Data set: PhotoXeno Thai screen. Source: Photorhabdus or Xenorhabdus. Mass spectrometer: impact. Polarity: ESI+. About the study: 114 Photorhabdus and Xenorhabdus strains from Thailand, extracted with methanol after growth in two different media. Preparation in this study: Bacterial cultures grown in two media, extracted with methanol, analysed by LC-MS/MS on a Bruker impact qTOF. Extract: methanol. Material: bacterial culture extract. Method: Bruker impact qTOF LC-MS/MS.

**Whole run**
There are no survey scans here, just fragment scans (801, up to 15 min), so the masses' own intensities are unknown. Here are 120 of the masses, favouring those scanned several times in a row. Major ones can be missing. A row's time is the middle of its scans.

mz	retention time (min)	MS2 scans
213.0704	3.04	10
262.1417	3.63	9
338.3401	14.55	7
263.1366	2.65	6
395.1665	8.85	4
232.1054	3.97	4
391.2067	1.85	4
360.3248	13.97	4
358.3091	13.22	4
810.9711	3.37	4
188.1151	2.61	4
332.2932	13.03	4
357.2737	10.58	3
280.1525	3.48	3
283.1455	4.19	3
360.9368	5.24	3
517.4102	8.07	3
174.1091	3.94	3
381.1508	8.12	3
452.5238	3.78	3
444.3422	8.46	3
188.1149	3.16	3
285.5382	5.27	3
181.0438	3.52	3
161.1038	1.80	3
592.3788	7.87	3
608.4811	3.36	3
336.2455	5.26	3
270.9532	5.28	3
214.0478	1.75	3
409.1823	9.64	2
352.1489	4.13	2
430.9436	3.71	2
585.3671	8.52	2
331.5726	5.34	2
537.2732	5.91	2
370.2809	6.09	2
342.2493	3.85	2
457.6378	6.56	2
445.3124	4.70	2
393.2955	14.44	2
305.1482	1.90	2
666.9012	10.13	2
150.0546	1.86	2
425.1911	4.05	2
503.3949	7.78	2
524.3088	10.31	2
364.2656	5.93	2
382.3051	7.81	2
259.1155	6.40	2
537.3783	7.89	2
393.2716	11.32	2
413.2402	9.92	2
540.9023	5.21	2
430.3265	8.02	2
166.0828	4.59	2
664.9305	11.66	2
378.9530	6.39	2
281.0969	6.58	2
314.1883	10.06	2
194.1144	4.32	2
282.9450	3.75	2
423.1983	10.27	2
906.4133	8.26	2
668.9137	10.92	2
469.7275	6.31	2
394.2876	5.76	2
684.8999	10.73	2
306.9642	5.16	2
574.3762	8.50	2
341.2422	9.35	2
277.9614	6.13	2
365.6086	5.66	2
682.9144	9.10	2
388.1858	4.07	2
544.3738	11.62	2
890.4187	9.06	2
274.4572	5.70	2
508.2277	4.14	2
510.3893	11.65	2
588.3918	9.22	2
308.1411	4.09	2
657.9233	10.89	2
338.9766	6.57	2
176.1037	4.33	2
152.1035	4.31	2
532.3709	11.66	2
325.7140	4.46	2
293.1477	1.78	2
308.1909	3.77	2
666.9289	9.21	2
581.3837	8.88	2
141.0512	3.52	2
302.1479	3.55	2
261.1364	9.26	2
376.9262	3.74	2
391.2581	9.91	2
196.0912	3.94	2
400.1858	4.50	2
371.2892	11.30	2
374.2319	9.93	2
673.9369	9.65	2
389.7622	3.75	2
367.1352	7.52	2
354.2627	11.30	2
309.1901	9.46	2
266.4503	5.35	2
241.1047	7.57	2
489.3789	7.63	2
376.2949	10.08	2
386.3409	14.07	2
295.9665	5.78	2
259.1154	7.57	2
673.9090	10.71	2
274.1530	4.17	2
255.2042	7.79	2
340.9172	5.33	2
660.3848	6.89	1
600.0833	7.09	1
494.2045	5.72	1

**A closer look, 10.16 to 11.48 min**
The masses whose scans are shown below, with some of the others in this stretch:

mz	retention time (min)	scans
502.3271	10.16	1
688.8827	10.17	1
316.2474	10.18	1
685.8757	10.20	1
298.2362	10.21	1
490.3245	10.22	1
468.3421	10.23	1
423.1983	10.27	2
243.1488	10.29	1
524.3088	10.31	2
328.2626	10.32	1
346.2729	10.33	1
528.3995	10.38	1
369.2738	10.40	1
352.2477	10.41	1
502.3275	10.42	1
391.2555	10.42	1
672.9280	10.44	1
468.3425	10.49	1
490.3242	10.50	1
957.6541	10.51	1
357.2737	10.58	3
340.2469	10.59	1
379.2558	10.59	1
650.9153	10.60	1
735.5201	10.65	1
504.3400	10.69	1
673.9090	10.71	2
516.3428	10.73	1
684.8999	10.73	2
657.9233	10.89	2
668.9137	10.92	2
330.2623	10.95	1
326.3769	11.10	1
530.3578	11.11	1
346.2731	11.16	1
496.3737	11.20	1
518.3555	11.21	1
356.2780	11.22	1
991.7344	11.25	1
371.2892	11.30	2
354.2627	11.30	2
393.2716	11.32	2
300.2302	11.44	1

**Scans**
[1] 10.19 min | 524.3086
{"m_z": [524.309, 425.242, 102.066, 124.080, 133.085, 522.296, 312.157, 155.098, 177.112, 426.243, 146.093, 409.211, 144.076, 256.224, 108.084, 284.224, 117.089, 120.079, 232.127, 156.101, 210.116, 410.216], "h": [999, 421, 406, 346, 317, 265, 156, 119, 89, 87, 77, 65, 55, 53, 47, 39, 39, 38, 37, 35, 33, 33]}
By mass alone: 133.085 C6H13O3+. Often a marker: 133.085 (polyethylene glycol unit); isomers are possible. No confident formula. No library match.

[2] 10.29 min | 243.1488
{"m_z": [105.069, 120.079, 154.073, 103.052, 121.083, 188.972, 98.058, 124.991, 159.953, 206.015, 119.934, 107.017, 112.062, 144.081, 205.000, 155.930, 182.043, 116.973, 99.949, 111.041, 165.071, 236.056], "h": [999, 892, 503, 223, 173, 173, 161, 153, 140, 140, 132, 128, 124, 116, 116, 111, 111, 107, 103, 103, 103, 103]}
By mass alone: 120.079 C8H10N+, 105.069 C8H9+. Often a marker: 120.079 (phenylalanine immonium); isomers are possible. No confident formula. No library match.

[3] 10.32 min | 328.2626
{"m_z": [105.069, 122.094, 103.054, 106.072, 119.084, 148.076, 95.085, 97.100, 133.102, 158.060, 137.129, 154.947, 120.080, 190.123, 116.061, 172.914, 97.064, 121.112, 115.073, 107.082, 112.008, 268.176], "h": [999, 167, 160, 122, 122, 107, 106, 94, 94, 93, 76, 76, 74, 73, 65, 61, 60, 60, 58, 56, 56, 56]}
Tentative composition C22H34NO+. Estimated probability 0.56.
Assigned peaks: 120.080 = C8H10N+; 119.084 = C9H11+; 105.069 = C8H9+; 103.054 = C8H7+; 97.100 = C7H13+; 97.064 = C6H9O+; 95.085 = C7H11+

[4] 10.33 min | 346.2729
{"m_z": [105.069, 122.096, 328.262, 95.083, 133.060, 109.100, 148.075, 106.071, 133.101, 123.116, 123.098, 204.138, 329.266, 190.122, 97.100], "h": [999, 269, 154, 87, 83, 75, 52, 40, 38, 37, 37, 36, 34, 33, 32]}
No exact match. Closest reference: 3-hydroxylauroyl phenethylamine, CCCCCCCCCC(O)CC(=O)NCCc1ccccc1 ([M+H]+ 320.2584), shifted by +26.0157 (+C2H2). Formula C22H35NO2, [M+H]+. The scaffold is a hypothesis.
Assigned peaks: 328.262 = C22H34NO+ (H2O lost); 190.122 = C12H16NO+; 148.075 = C9H10NO+; 123.116 = C9H15+; 122.096 = C8H12N+; 109.100 = C8H13+; 105.069 = C8H9+; 97.100 = C7H13+

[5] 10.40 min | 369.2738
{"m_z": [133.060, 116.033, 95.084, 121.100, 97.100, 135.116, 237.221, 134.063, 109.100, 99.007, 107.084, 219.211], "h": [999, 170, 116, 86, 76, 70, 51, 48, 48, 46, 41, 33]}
Ion C20H37N2O4+, likely [M+H]+ of C20H36N2O4; structure open. Estimated probability 0.99. Likely class: Carboxylic acids and derivatives.
Assigned peaks: 135.116 = C10H15+; 133.060 = C4H9N2O3+; 121.100 = C9H13+; 116.033 = C4H6NO3+; 109.100 = C8H13+; 107.084 = C8H11+; 99.007 = C4H3O3+; 97.100 = C7H13+; 95.084 = C7H11+

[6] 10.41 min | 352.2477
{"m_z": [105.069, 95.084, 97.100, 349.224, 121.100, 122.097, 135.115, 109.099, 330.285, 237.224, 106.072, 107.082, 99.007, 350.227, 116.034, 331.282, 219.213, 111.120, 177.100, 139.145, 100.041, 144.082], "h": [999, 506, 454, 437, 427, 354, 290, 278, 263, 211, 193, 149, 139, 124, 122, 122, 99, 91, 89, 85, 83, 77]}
Comes out with scan 5, and together they fit one molecule, C20H36N2O4, as [M+H]+ there and [M+H-NH3]+ here. That would make the ion C20H34NO4+.
Assigned peaks: 135.115 = C10H15+; 121.100 = C9H13+; 105.069 = C8H9+; 99.007 = C4H3O3+; 97.100 = C7H13+; 95.084 = C7H11+

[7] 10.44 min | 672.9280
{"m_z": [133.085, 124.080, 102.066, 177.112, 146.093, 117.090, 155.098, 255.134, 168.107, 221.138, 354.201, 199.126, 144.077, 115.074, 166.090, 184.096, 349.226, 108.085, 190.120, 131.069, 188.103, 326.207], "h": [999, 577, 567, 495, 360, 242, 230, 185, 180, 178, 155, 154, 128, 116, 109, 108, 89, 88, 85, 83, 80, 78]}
By mass alone: 133.085 C6H13O3+, 117.090 C6H13O2+. Often a marker: 133.085 (polyethylene glycol unit); isomers are possible. No confident formula. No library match.

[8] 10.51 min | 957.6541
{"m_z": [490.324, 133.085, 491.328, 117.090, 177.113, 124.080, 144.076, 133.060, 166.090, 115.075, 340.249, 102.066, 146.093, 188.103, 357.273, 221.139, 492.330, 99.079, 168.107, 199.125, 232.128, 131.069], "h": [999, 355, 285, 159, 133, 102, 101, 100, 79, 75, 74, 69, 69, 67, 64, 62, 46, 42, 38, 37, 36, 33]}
Ion C50H90N6NaO10+, likely [2M+Na]+ of C25H45N3O5; structure open. This ion alone may not settle the call. Estimated probability 0.71.
Assigned peaks: 188.103 = C10H15NNaO+; 146.093 = C8H13NNa+; 133.060 = C4H9N2O3+; 117.090 = C6H13O2+; 115.075 = C6H11O2+; 99.079 = C6H11O+

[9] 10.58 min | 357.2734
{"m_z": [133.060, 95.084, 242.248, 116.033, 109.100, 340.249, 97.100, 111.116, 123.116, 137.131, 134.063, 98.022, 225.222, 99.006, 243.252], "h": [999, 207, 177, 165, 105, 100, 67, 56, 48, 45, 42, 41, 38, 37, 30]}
Ion C19H37N2O4+, likely [M+H]+ of C19H36N2O4; structure open. Estimated probability 1.00. Likely class: Carboxylic acids and derivatives.
Assigned peaks: 137.131 = C10H17+; 133.060 = C4H9N2O3+; 123.116 = C9H15+; 116.033 = C4H6NO3+; 111.116 = C8H15+; 109.100 = C8H13+; 98.022 = C4H4NO2+; 97.100 = C7H13+; 95.084 = C7H11+

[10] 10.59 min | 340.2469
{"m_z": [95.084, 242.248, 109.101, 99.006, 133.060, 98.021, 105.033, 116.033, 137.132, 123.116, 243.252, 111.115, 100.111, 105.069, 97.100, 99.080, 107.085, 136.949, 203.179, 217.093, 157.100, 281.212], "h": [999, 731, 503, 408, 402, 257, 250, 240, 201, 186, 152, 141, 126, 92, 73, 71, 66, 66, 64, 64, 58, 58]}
Appears at about the same time as scan 9, and the two masses fit one molecule, C19H36N2O4, as [M+H]+ there and [M+H-NH3]+ here. So this ion is probably C19H34NO4+.
Assigned peaks: 157.100 = C12H13+; 137.132 = C10H17+; 123.116 = C9H15+; 116.033 = C4H6NO3+; 111.115 = C8H15+; 107.085 = C8H11+; 105.069 = C8H9+; 105.033 = C7H5O+; 100.111 = C6H14N+; 99.080 = C6H11O+; 99.006 = C4H3O3+; 97.100 = C7H13+; 95.084 = C7H11+

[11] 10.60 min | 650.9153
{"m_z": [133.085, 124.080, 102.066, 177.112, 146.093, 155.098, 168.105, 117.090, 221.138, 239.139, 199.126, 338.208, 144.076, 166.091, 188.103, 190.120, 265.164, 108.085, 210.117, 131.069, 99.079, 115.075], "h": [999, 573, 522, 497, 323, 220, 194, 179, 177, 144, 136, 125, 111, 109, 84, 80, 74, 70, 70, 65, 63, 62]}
By mass alone: 133.085 C6H13O3+, 131.069 C6H11O3+, 117.090 C6H13O2+, 115.075 C6H11O2+. Often a marker: 133.085 (polyethylene glycol unit); isomers are possible. No confident formula. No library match.

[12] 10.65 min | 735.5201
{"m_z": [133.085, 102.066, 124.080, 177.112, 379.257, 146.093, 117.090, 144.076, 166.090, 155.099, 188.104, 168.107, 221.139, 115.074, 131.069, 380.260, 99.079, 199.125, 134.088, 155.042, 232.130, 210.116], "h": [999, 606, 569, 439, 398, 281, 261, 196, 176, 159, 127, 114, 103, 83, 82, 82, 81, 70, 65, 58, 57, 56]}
Appears at about the same time as scan 9, and the two masses fit one molecule, C19H36N2O4, as [M+H]+ there and [2M+Na]+ here. The ion is then C38H72N4NaO8+.
Assigned peaks: 188.104 = C10H15NNaO+; 155.042 = C4H8N2NaO3+; 146.093 = C8H13NNa+; 131.069 = C6H11O3+; 117.090 = C6H13O2+; 115.074 = C6H11O2+; 99.079 = C6H11O+

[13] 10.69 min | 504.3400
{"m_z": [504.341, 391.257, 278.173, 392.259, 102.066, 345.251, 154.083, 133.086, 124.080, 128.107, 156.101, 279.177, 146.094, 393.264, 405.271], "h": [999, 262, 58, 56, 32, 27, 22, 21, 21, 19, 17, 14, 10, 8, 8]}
By mass alone: 156.101 C8H14NO2+, 128.107 C7H14NO+. No confident formula. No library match.

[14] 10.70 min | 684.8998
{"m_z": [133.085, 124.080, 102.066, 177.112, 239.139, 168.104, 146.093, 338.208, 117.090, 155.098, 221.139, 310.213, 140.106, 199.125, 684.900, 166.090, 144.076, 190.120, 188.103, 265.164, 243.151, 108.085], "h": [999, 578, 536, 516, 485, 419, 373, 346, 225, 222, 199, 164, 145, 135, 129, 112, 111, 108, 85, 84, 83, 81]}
By mass alone: 140.106 C8H14NO+, 133.085 C6H13O3+, 117.090 C6H13O2+. Often a marker: 133.085 (polyethylene glycol unit); isomers are possible. No confident formula. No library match.

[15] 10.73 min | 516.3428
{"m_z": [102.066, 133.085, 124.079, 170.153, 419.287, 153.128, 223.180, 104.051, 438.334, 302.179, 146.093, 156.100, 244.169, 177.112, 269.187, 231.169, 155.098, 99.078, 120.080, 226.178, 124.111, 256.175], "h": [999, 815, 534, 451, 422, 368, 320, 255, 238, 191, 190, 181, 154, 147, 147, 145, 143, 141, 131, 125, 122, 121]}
Tentative composition C29H46N3O5+. A better scan would help confirm this. Estimated probability 0.64.
Assigned peaks: 419.287 = C24H39N2O4+ (C5H7NO lost); 231.169 = C11H23N2O3+; 226.178 = C13H24NO2+; 156.100 = C8H14NO2+; 124.111 = C8H14N+; 120.080 = C8H10N+; 102.066 = C3H8N3O+

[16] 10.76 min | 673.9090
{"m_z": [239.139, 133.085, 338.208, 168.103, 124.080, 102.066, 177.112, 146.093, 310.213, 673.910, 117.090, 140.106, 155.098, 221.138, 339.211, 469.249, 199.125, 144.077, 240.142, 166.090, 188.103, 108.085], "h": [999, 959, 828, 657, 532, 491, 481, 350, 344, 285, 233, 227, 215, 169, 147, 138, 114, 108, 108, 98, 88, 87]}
By mass alone: 140.106 C8H14NO+, 133.085 C6H13O3+, 117.090 C6H13O2+. Often a marker: 133.085 (polyethylene glycol unit); isomers are possible. No confident formula. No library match.

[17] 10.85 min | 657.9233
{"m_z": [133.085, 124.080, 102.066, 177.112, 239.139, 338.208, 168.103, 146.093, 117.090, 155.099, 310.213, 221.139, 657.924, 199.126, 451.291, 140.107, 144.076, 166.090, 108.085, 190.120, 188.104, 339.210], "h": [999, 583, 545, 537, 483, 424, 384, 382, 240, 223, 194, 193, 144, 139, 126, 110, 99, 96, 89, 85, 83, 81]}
By mass alone: 140.107 C8H14NO+, 133.085 C6H13O3+, 117.090 C6H13O2+. Often a marker: 133.085 (polyethylene glycol unit); isomers are possible. No confident formula. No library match.

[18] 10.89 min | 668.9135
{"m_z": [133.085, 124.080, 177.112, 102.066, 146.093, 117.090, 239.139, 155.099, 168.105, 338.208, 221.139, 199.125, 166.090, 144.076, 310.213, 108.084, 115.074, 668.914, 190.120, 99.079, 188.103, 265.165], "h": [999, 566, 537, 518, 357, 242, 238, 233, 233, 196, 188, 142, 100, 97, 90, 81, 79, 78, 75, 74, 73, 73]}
By mass alone: 133.085 C6H13O3+, 117.090 C6H13O2+, 115.074 C6H11O2+. Often a marker: 133.085 (polyethylene glycol unit); isomers are possible. No confident formula. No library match.

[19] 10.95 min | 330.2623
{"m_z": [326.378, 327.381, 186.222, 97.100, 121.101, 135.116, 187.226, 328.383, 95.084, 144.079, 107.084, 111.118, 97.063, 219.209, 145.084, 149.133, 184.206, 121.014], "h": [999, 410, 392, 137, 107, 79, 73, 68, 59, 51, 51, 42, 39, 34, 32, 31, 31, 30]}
Tentative composition C18H36NO4+. Some main peaks are unassigned, so the spectrum may be mixed.

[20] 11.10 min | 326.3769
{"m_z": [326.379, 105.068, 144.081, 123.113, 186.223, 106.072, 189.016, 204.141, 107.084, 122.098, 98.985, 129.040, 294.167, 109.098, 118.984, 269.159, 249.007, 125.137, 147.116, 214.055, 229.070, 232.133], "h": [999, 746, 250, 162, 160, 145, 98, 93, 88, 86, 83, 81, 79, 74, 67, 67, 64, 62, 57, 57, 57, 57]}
By mass alone: 107.084 C8H11+, 105.068 C8H9+. No confident formula. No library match.

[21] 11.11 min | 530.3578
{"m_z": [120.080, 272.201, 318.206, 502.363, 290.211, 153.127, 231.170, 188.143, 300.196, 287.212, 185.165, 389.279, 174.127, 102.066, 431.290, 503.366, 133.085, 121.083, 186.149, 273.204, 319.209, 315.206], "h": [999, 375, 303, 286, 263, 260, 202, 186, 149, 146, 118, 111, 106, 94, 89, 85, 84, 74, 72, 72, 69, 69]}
Losses from the precursor: CO to 502.363. By mass alone: 153.127 C10H17O+, 133.085 C6H13O3+, 120.080 C8H10N+. Often a marker: 120.080 (phenylalanine immonium); isomers are possible. No confident formula. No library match.

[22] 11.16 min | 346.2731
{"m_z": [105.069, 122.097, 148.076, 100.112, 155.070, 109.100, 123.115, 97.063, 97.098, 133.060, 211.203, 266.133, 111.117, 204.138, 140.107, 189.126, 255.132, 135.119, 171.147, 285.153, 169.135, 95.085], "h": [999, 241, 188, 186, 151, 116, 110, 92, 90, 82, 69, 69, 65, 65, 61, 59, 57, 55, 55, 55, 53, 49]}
Tentative composition C22H36NO2+. Estimated probability 0.89.
Assigned peaks: 211.203 = C14H27O+; 189.126 = C13H17O+; 123.115 = C9H15+; 111.117 = C8H15+; 109.100 = C8H13+; 105.069 = C8H9+; 100.112 = C6H14N+; 95.085 = C7H11+

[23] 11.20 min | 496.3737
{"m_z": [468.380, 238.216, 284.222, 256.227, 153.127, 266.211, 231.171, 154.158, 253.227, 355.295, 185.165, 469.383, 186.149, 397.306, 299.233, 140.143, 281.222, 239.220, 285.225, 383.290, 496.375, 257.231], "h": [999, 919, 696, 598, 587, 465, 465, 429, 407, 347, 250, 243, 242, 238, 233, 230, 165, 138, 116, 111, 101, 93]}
Tentative composition C27H50N3O5+. A better scan would help confirm this.

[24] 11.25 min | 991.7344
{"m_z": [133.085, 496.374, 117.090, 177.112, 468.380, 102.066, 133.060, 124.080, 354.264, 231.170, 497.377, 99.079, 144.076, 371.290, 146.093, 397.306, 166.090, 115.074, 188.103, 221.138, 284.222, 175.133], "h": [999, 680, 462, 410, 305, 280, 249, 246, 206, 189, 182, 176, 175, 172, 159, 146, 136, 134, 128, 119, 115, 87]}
Tentatively Xefoampeptide B, CCCCCCCC1CC(=O)NC(CC(C)C)C(=O)NC(CC(C)C)C(=O)NC(C(C)C)C(=O)O1 or a related isomer (C27H49N3O5, [2M+H]+). This ion alone may not settle the call. Estimated probability 0.66.
Assigned peaks: 496.374 = C32H50NO3+; 468.380 = C31H50NO2+; 284.222 = C19H28N2+•; 231.170 = C14H21N3+•; 133.060 = C4H9N2O3+; 117.090 = C6H13O2+; 115.074 = C6H11O2+; 99.079 = C6H11O+

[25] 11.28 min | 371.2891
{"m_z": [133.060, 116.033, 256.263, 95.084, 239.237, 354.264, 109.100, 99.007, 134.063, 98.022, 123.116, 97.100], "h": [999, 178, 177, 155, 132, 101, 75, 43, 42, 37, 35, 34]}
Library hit: C(CCCCCCCCCCCCCC)C(=O)NC(CC(N)=O)C(=O)O; C20H38N2O4; [M+H]+. Branching and double-bond position are not determined by this spectrum.
Assigned peaks: 133.060 = C4H9N2O3+; 123.116 = C9H15+; 116.033 = C4H6NO3+; 109.100 = C8H13+; 99.007 = C4H3O3+; 98.022 = C4H4NO2+; 97.100 = C7H13+; 95.084 = C7H11+

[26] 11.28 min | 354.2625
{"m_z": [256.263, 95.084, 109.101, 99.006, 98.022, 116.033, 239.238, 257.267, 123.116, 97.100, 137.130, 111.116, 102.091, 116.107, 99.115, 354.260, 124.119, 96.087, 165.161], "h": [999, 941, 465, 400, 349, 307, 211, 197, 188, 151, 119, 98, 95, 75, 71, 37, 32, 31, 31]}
Elutes with scan 25, and the two masses fit one molecule, C20H38N2O4, as [M+H]+ there and [M+H-NH3]+ here. That would make the ion C20H36NO4+.
Structure candidates for C20H35NO4 [M+H]+, most likely first: 17% CCCCCCCCCCCCCCCC(=O)NC(=O)C=CC(=O)O (in silico); 5% (2,5-dihydroxy-1H-pyrrol-3-yl) hexadecanoate, CCCCCCCCCCCCCCCC(=O)Oc1cc(O)[nH]c1O; 78% other
Assigned peaks: 354.260 = C20H36NO4+ (precursor); 137.130 = C10H17+; 123.116 = C9H15+; 116.107 = C6H14NO+; 116.033 = C4H6NO3+; 111.116 = C8H15+; 109.101 = C8H13+; 102.091 = C5H12NO+; 99.115 = C7H15+; 99.006 = C4H3O3+; 98.022 = C4H4NO2+; 97.100 = C7H13+; 95.084 = C7H11+

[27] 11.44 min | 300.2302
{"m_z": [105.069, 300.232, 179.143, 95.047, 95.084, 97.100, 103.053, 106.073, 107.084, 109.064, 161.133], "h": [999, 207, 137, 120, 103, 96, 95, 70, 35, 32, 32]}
The ion is C20H30NO+. Estimated probability 1.00.
Assigned peaks: 300.232 = C20H30NO+ (precursor); 105.069 = C8H9+; 103.053 = C8H7+; 97.100 = C7H13+; 95.084 = C7H11+

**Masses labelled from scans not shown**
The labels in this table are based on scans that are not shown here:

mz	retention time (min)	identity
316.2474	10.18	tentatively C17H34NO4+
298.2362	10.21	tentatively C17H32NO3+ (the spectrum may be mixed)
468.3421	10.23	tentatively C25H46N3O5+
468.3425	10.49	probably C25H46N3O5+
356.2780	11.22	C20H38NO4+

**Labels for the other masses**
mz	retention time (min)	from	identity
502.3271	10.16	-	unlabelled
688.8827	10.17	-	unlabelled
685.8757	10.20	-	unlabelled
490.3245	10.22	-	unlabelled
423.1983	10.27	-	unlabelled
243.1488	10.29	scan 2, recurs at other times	unlabelled (perhaps background, or a peak's tail)
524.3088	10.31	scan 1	unlabelled
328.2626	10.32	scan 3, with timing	probably [M+H-H2O]+ of the molecule that gives 346.2729 (C22H35NO2)
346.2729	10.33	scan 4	probably C22H35NO2 [M+H]+
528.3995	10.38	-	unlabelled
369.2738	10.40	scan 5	probably C20H36N2O4 [M+H]+
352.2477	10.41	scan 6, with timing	probably [M+H-NH3]+ of the molecule that gives 369.2738 (C20H36N2O4)
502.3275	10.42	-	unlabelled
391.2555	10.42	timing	probably [M+Na]+ of the molecule that gives 369.2738 (C20H36N2O4)
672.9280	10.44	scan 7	unlabelled
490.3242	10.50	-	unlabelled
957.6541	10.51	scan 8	probably C25H45N3O5 [2M+Na]+
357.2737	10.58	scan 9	probably C19H36N2O4 [M+H]+
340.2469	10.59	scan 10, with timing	probably [M+H-NH3]+ of the molecule that gives 357.2737 (C19H36N2O4)
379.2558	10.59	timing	probably [M+Na]+ of the molecule that gives 357.2737 (C19H36N2O4)
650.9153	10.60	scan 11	unlabelled
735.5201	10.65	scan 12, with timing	probably [2M+Na]+ of the molecule that gives 357.2737 (C19H36N2O4)
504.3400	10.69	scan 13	unlabelled
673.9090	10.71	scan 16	unlabelled
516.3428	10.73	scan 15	tentatively C29H46N3O5+
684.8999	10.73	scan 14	unlabelled
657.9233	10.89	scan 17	unlabelled
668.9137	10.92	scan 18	unlabelled
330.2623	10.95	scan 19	tentatively C18H36NO4+ (the spectrum may be mixed)
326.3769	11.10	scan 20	unlabelled
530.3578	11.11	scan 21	unlabelled
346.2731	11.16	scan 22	tentatively C22H36NO2+
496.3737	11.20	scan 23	tentatively C27H50N3O5+
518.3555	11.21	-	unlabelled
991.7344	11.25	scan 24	tentatively Xefoampeptide B or an isomer, C27H49N3O5 [2M+H]+
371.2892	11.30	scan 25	putatively CCCCCCCCCCCCCCCC(=O)NC(CC(N)=O)C(=O)O or an isomer, C20H38N2O4 [M+H]+
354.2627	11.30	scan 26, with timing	probably [M+H-NH3]+ of the molecule that gives 371.2892 (putatively CCCCCCCCCCCCCCCC(=O)NC(CC(N)=O)C(=O)O or an isomer)
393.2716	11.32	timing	probably [M+Na]+ of the molecule that gives 371.2892 (putatively CCCCCCCCCCCCCCCC(=O)NC(CC(N)=O)C(=O)O or an isomer)
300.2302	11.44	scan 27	C20H30NO+

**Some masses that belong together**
- At 10.33 min, 2 masses probably come from one molecule, C22H35NO2: 346.2729 [M+H]+ and 328.2626 [M+H-H2O]+.
- At 10.40 min, 3 masses probably come from one molecule, C20H36N2O4: 369.2738 [M+H]+, 391.2555 [M+Na]+ and 352.2477 [M+H-NH3]+.
- At 10.58 min, 4 masses probably come from one molecule, C19H36N2O4: 357.2737 [M+H]+, 379.2558 [M+Na]+, 735.5201 [2M+Na]+ and 340.2469 [M+H-NH3]+.
- At 11.30 min, 3 masses probably come from one molecule, putatively CCCCCCCCCCCCCCCC(=O)NC(CC(N)=O)C(=O)O or an isomer (C20H38N2O4): 371.2892 [M+H]+, 393.2716 [M+Na]+ and 354.2627 [M+H-NH3]+.